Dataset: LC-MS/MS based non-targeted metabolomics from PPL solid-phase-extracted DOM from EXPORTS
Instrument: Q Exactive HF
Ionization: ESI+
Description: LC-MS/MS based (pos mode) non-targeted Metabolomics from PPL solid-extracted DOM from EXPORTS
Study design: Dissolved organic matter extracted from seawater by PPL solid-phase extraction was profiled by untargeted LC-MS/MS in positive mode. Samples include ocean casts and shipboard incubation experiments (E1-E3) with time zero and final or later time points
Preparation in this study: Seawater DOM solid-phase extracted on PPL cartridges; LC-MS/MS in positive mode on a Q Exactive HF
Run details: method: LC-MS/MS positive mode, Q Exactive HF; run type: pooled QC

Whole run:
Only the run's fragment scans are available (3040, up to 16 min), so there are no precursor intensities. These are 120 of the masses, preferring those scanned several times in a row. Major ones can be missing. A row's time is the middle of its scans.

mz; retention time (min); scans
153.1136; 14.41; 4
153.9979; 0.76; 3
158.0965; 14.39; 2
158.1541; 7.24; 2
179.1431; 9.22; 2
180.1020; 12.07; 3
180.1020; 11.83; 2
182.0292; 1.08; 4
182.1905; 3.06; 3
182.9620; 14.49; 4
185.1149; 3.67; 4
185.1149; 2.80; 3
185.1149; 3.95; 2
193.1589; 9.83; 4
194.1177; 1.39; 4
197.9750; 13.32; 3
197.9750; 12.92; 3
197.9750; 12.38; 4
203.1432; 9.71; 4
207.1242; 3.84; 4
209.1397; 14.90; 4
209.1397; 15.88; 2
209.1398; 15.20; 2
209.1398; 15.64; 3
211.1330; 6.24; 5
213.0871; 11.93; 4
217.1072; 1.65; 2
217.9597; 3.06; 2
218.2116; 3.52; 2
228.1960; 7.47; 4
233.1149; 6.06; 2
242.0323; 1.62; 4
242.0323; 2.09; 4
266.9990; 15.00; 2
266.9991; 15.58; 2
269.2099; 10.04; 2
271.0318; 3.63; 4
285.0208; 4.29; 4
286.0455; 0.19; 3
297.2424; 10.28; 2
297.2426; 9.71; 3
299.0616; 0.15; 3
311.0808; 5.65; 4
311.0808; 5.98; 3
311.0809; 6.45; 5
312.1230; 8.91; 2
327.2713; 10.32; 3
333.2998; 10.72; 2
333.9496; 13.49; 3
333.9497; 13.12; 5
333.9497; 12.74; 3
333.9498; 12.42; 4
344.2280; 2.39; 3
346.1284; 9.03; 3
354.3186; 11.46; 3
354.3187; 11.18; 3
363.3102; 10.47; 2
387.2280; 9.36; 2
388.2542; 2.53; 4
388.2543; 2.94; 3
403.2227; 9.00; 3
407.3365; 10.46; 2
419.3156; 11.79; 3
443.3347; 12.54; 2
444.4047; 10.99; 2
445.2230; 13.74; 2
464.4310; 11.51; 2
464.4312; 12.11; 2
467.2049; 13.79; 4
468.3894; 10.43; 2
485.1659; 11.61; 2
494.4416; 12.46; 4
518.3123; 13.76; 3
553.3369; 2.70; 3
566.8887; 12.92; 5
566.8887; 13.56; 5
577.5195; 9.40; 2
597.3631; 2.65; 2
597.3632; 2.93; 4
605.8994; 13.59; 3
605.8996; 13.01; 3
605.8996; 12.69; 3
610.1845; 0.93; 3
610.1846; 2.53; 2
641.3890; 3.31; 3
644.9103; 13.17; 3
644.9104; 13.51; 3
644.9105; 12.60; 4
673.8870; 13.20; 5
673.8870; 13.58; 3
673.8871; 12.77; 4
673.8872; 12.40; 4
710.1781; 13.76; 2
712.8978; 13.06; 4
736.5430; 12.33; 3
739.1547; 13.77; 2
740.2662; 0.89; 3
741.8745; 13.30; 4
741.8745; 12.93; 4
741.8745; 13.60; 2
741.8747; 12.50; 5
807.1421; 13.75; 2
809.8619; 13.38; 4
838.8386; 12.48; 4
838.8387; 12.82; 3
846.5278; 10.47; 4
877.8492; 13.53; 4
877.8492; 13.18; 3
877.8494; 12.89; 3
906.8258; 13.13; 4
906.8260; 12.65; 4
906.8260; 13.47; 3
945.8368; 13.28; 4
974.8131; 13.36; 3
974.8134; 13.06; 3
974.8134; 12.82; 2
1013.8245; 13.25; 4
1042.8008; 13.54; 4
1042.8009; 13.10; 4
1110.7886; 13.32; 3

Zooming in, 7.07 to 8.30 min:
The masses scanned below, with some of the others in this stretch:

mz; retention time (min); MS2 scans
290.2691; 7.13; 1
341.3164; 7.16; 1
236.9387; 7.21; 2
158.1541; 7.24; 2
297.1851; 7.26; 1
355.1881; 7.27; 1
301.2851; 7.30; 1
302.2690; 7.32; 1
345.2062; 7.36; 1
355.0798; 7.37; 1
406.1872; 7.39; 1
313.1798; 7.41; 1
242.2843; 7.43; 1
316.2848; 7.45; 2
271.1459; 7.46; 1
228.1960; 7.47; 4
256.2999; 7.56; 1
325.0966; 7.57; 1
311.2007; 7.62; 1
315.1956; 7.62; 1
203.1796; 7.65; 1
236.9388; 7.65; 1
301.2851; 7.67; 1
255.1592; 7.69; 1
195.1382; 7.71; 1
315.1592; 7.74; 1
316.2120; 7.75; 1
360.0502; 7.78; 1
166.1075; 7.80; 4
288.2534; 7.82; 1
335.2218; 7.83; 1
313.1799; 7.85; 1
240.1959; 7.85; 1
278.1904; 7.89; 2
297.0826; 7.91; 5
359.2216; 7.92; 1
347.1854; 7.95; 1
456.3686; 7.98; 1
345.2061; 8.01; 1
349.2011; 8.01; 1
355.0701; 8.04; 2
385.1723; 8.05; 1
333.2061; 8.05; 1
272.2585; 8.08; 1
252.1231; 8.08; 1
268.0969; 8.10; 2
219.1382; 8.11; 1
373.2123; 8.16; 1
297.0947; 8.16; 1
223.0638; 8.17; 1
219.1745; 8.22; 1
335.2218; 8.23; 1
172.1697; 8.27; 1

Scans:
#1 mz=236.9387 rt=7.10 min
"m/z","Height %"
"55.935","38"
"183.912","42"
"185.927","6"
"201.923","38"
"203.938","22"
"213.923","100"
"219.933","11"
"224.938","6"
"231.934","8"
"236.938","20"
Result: Likely inorganic or metal-containing ion. (p = 0.80)

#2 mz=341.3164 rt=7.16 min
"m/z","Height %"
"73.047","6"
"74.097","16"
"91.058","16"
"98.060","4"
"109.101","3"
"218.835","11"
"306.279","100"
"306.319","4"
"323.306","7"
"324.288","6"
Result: Neutral losses: H2O + NH3 to 306.279. Fragment formulas: 323.306 C20H39N2O+, 306.279 C20H36NO+, 74.097 C4H12N+. Tentatively the lipid FA 18:1;O amide of ethylenediamine (C20H40N2O2, [M+H]+). (p = 0.69)

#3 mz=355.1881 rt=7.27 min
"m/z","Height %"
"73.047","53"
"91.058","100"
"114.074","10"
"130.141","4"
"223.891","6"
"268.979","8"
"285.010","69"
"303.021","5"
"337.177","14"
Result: Likely siloxane background ion. (p = 0.95)

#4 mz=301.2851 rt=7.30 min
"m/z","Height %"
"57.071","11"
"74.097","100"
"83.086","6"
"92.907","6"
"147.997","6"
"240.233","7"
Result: Fragments: 74.097 C4H12N+, 57.071 C4H9+. Ion formula probably C17H37N2O2+. (p = 0.66)

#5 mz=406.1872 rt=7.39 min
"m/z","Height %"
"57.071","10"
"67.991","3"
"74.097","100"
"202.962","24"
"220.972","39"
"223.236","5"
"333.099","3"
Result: No annotation.

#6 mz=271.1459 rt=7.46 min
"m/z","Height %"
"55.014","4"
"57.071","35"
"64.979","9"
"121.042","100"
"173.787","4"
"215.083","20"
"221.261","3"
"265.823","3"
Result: Neutral losses: C4H8 to 215.083. Tentative formulas, best first: C14H24O3P+, score 0.60; C15H24ClO2+, score 0.13. If right, neutral C14H23O3P, [M+H]+. If C14H24O3P+: assigned product ions: 215.083 C10H16O3P+, 57.071 C4H9+.

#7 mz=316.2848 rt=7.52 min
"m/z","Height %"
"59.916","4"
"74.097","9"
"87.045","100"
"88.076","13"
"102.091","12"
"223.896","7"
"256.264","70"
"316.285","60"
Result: Neutral losses: C2H4O2 to 256.264. [M+H]+ of C18H37NO3; a weak lead is 2-[dodecyl(2-hydroxyethyl)amino]ethyl acetate, CCCCCCCCCCCCN(CCO)CCOC(C)=O or something close to it. (p = 0.58)

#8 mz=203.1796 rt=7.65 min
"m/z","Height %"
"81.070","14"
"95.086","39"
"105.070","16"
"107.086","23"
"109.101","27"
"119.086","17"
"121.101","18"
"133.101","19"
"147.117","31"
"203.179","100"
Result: Assigned ions: 147.117 C11H15+, 109.101 C8H13+, 95.086 C7H11+. The ion is C15H23+. (p = 1.00)

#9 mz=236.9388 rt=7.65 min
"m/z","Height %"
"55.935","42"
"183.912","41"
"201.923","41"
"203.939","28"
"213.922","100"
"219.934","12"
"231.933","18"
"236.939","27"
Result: Likely inorganic or metal-containing ion. (p = 0.80)

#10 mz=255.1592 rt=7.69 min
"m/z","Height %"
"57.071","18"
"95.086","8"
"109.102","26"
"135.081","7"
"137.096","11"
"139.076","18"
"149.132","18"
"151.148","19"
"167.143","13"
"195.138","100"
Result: Assigned ions: 195.138 C12H19O2+, 109.102 C8H13+. The ion is C14H23O4+. (p = 0.99)

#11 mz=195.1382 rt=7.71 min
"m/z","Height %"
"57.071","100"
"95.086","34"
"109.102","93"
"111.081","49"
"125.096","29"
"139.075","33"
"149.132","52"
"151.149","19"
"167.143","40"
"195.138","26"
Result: Fragment formulas: 149.132 C11H17+, 109.102 C8H13+, 57.071 C4H9+. The ion is C12H19O2+. (p = 1.00)

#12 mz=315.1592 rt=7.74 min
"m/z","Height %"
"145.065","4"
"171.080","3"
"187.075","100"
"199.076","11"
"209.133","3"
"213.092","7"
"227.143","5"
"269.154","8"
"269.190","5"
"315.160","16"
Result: Peaks explained: 269.154 C18H21O2+, 227.143 C16H19O+, 213.092 C14H13O2+, 199.076 C13H11O2+, 187.075 C12H11O2+. The ion is C19H23O4+. (p = 1.00) Class: Prenol lipids.

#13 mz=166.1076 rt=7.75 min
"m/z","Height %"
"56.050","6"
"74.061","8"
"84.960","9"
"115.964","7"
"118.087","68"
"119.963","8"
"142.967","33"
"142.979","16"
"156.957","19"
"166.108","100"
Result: Assigned product ions: 118.087 C5H12NO2+, 74.061 C3H8NO+, 56.050 C3H6N+. The ion is C6H16NO4+.

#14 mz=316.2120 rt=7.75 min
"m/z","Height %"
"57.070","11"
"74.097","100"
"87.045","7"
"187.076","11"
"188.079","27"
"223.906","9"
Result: Assigned ions: 87.045 C4H7O2+, 74.097 C4H12N+, 57.070 C4H9+. Ion formula probably C16H30NO5+. (p = 0.88)

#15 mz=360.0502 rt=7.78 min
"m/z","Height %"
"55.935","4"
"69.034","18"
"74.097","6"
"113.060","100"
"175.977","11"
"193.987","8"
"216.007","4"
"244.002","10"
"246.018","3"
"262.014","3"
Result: Tentative formulas, best first: C12H14N3O8S+, score 0.42.

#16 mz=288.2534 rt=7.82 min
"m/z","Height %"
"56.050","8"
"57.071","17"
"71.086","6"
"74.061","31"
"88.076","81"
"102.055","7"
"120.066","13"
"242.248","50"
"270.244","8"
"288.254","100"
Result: Neutral losses: H2O to 270.244, CH2O2 to 242.248. Fragments: 242.248 C15H32NO+, 88.076 C4H10NO+, 74.061 C3H8NO+. Likely formula C16H33NO3 ([M+H]+, ion C16H34NO3+). (p = 0.95).
Structure candidates for C16H33NO3 [M+H]+, most likely first:
2-[dodecyl(2-hydroxyethyl)amino]acetic acid, CCCCCCCCCCCCN(CCO)CC(=O)O (25%)
not listed (75%)

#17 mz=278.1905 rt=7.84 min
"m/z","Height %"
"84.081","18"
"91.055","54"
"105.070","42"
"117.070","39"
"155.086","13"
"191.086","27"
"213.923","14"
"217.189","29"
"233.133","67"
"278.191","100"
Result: Fragments: 233.133 C18H17+, 91.055 C7H7+. The ion is C20H24N+. (p = 1.00)

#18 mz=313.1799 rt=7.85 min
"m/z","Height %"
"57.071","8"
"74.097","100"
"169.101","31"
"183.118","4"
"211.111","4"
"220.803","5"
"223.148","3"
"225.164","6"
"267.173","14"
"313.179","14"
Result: The ion is C20H25O3+. This ion alone may not settle the call. Much of the strong signal is not assigned to this ion.

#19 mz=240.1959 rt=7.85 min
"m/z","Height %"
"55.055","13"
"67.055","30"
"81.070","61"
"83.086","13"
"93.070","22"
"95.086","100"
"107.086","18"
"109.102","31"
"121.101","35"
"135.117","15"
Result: Fragment formulas: 95.086 C7H11+, 81.070 C6H9+. The ion is C14H26NO2+. (p = 0.99)

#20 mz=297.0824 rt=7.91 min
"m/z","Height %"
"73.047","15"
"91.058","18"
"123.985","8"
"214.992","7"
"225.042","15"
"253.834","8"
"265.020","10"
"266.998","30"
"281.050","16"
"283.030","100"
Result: Likely iron adduct ion: FeC10H25O4S+. (p = 0.68)

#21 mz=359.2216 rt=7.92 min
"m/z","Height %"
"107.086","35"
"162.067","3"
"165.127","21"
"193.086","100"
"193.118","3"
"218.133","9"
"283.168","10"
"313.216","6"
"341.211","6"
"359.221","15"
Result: Fragment formulas: 341.211 C22H29O3+, 193.086 C11H13O3+, 165.127 C11H17O+, 107.086 C8H11+. The ion is C22H31O4+. (p = 1.00)

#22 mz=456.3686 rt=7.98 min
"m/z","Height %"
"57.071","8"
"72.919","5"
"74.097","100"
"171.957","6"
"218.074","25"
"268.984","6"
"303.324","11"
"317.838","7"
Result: Peaks explained: 74.097 C4H12N+, 57.071 C4H9+. Ion formula probably C26H50NO5+. (p = 0.58)

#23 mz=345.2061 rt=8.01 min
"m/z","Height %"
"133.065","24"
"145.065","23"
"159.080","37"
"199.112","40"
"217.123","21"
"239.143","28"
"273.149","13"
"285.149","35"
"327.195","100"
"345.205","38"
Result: Fragment formulas: 327.195 C21H27O3+, 285.149 C18H21O3+, 199.112 C14H15O+, 159.080 C11H11O+. The ion is C21H29O4+. (p = 1.00)

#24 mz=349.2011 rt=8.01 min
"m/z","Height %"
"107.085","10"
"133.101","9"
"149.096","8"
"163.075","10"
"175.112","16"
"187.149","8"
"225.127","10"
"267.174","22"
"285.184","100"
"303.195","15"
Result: Fragments: 175.112 C12H15O+, 163.075 C10H11O2+, 133.101 C10H13+, 107.085 C8H11+. Likely formula C20H28O5 ([M+H]+, ion C20H29O5+).

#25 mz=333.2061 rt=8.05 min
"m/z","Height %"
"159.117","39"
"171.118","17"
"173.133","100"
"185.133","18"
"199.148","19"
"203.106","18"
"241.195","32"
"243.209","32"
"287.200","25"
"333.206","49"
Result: Likely formula C20H28O4 ([M+H]+, ion C20H29O4+). (p = 0.87).
Structure candidates for C20H28O4 [M+H]+, most likely first:
Gibberellin A12, C=C1CC23CC1CCC2C1(C)CCCC(C)(C(=O)O)C1C3C(=O)O (11%)
not listed (89%)

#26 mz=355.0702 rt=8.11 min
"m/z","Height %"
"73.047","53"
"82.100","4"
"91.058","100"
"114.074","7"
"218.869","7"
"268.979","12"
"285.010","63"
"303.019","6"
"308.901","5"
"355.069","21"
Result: Likely siloxane background ion. (p = 0.95)

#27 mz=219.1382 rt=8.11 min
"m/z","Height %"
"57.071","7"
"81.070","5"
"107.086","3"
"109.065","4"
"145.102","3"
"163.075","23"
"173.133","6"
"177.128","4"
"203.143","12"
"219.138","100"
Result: Assigned product ions: 163.075 C10H11O2+, 57.071 C4H9+. The ion is C14H19O2+. (p = 0.99)

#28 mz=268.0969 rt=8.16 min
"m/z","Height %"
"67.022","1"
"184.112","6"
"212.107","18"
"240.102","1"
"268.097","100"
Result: Fragment formulas: 240.102 C15H14NO2+, 212.107 C14H14NO+, 184.112 C13H14N+. The ion is C16H14NO3+. (p = 1.00)

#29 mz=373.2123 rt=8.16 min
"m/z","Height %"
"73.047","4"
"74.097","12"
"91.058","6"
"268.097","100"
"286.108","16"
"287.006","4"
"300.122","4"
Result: Tentative formulas, best first: C21H29N2O4+, score 0.11.

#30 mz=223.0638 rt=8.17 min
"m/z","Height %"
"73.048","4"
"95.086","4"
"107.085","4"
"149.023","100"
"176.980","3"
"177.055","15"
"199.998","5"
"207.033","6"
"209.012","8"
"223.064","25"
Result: Likely calcium adduct ion: CaC10H15O3+. (p = 0.57)

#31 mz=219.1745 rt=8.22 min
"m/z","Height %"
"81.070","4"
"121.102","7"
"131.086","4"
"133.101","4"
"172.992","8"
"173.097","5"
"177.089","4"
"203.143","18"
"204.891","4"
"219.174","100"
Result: Assigned ions: 203.143 C14H19O+, 133.101 C10H13+, 121.102 C9H13+, 81.070 C6H9+. Likely formula C15H22O ([M+H]+, ion C15H23O+). (p = 0.70).
Structure candidates for C15H24O2 [M+H-H2O]+, most likely first:
3,5-Di-tert-butyl-4-hydroxybenzyl alcohol, CC(C)(C)c1cc(CO)cc(C(C)(C)C)c1O (18%)
not listed (82%)

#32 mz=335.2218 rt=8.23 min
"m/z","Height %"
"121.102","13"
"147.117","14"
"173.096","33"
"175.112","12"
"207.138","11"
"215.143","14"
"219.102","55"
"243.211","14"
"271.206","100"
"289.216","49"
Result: Assigned product ions: 289.216 C19H29O2+, 271.206 C19H27O+, 243.211 C18H27+, 219.102 C13H15O3+, 215.143 C15H19O+, 173.096 C12H13O+. The ion is C20H31O4+. (p = 1.00)

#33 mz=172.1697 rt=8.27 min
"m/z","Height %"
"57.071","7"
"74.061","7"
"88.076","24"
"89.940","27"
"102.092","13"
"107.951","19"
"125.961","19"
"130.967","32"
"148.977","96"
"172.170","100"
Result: Peaks explained: 102.092 C5H12NO+, 88.076 C4H10NO+, 74.061 C3H8NO+, 57.071 C4H9+. Ion formula probably C10H22NO+. Much of the strong signal is not assigned to this ion.

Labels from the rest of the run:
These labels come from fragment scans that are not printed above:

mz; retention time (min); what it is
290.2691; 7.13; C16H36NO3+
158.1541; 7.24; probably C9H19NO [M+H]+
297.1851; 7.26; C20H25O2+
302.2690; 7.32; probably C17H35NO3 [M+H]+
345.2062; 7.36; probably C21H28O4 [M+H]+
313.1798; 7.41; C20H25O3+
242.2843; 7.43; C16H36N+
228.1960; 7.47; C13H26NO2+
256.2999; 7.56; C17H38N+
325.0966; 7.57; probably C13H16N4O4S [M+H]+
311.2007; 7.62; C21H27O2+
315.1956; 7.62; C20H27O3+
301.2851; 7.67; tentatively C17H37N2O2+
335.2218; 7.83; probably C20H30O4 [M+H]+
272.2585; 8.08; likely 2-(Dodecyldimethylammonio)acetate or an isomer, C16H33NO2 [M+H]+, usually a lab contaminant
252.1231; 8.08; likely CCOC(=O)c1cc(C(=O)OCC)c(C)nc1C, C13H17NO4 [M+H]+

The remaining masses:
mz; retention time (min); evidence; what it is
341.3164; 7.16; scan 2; tentatively FA 18:1;O amide of ethylenediamine, C20H40N2O2 [M+H]+
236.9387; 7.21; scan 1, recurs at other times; probably an inorganic or metal-containing ion (perhaps background, or a peak's tail)
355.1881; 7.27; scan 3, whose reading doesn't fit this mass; unlabelled
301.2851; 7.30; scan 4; tentatively C17H37N2O2+
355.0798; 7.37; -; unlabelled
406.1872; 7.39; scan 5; unlabelled
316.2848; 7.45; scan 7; tentatively 2-[dodecyl(2-hydroxyethyl)amino]ethyl acetate or an isomer, C18H37NO3 [M+H]+, usually a lab contaminant
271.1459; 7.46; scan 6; unlabelled
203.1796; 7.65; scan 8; C15H23+
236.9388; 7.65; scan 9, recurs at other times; probably an inorganic or metal-containing ion (perhaps background, or a peak's tail)
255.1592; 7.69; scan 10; C14H23O4+
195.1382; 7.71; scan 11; C12H19O2+
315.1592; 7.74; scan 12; C19H23O4+
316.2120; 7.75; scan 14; tentatively C16H30NO5+
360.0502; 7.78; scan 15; unlabelled
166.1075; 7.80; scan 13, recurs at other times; probably C6H16NO4+ (perhaps background, or a peak's tail)
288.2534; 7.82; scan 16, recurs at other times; probably C16H33NO3 [M+H]+ (perhaps background, or a peak's tail)
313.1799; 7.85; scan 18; probably C20H25O3+ (the spectrum may be mixed)
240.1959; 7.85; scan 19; C14H26NO2+
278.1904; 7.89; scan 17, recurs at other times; C20H24N+ (perhaps background, or a peak's tail)
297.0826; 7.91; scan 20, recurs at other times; probably an iron adduct ion (perhaps background, or a peak's tail)
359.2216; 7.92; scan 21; C22H31O4+
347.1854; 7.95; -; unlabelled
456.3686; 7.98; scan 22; tentatively C26H50NO5+
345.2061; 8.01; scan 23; C21H29O4+
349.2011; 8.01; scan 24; probably C20H28O5 [M+H]+
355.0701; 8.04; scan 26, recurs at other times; probably a siloxane background ion (perhaps background, or a peak's tail)
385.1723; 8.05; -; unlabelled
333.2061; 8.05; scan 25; probably C20H28O4 [M+H]+
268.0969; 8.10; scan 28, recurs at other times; C16H14NO3+ (perhaps background, or a peak's tail)
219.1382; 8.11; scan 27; C14H19O2+
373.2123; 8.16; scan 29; unlabelled
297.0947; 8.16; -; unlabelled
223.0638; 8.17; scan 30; probably a calcium adduct ion
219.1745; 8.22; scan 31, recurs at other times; probably C15H22O [M+H]+ (perhaps background, or a peak's tail)
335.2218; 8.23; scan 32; C20H31O4+
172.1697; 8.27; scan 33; tentatively C10H22NO+ (the spectrum may be mixed)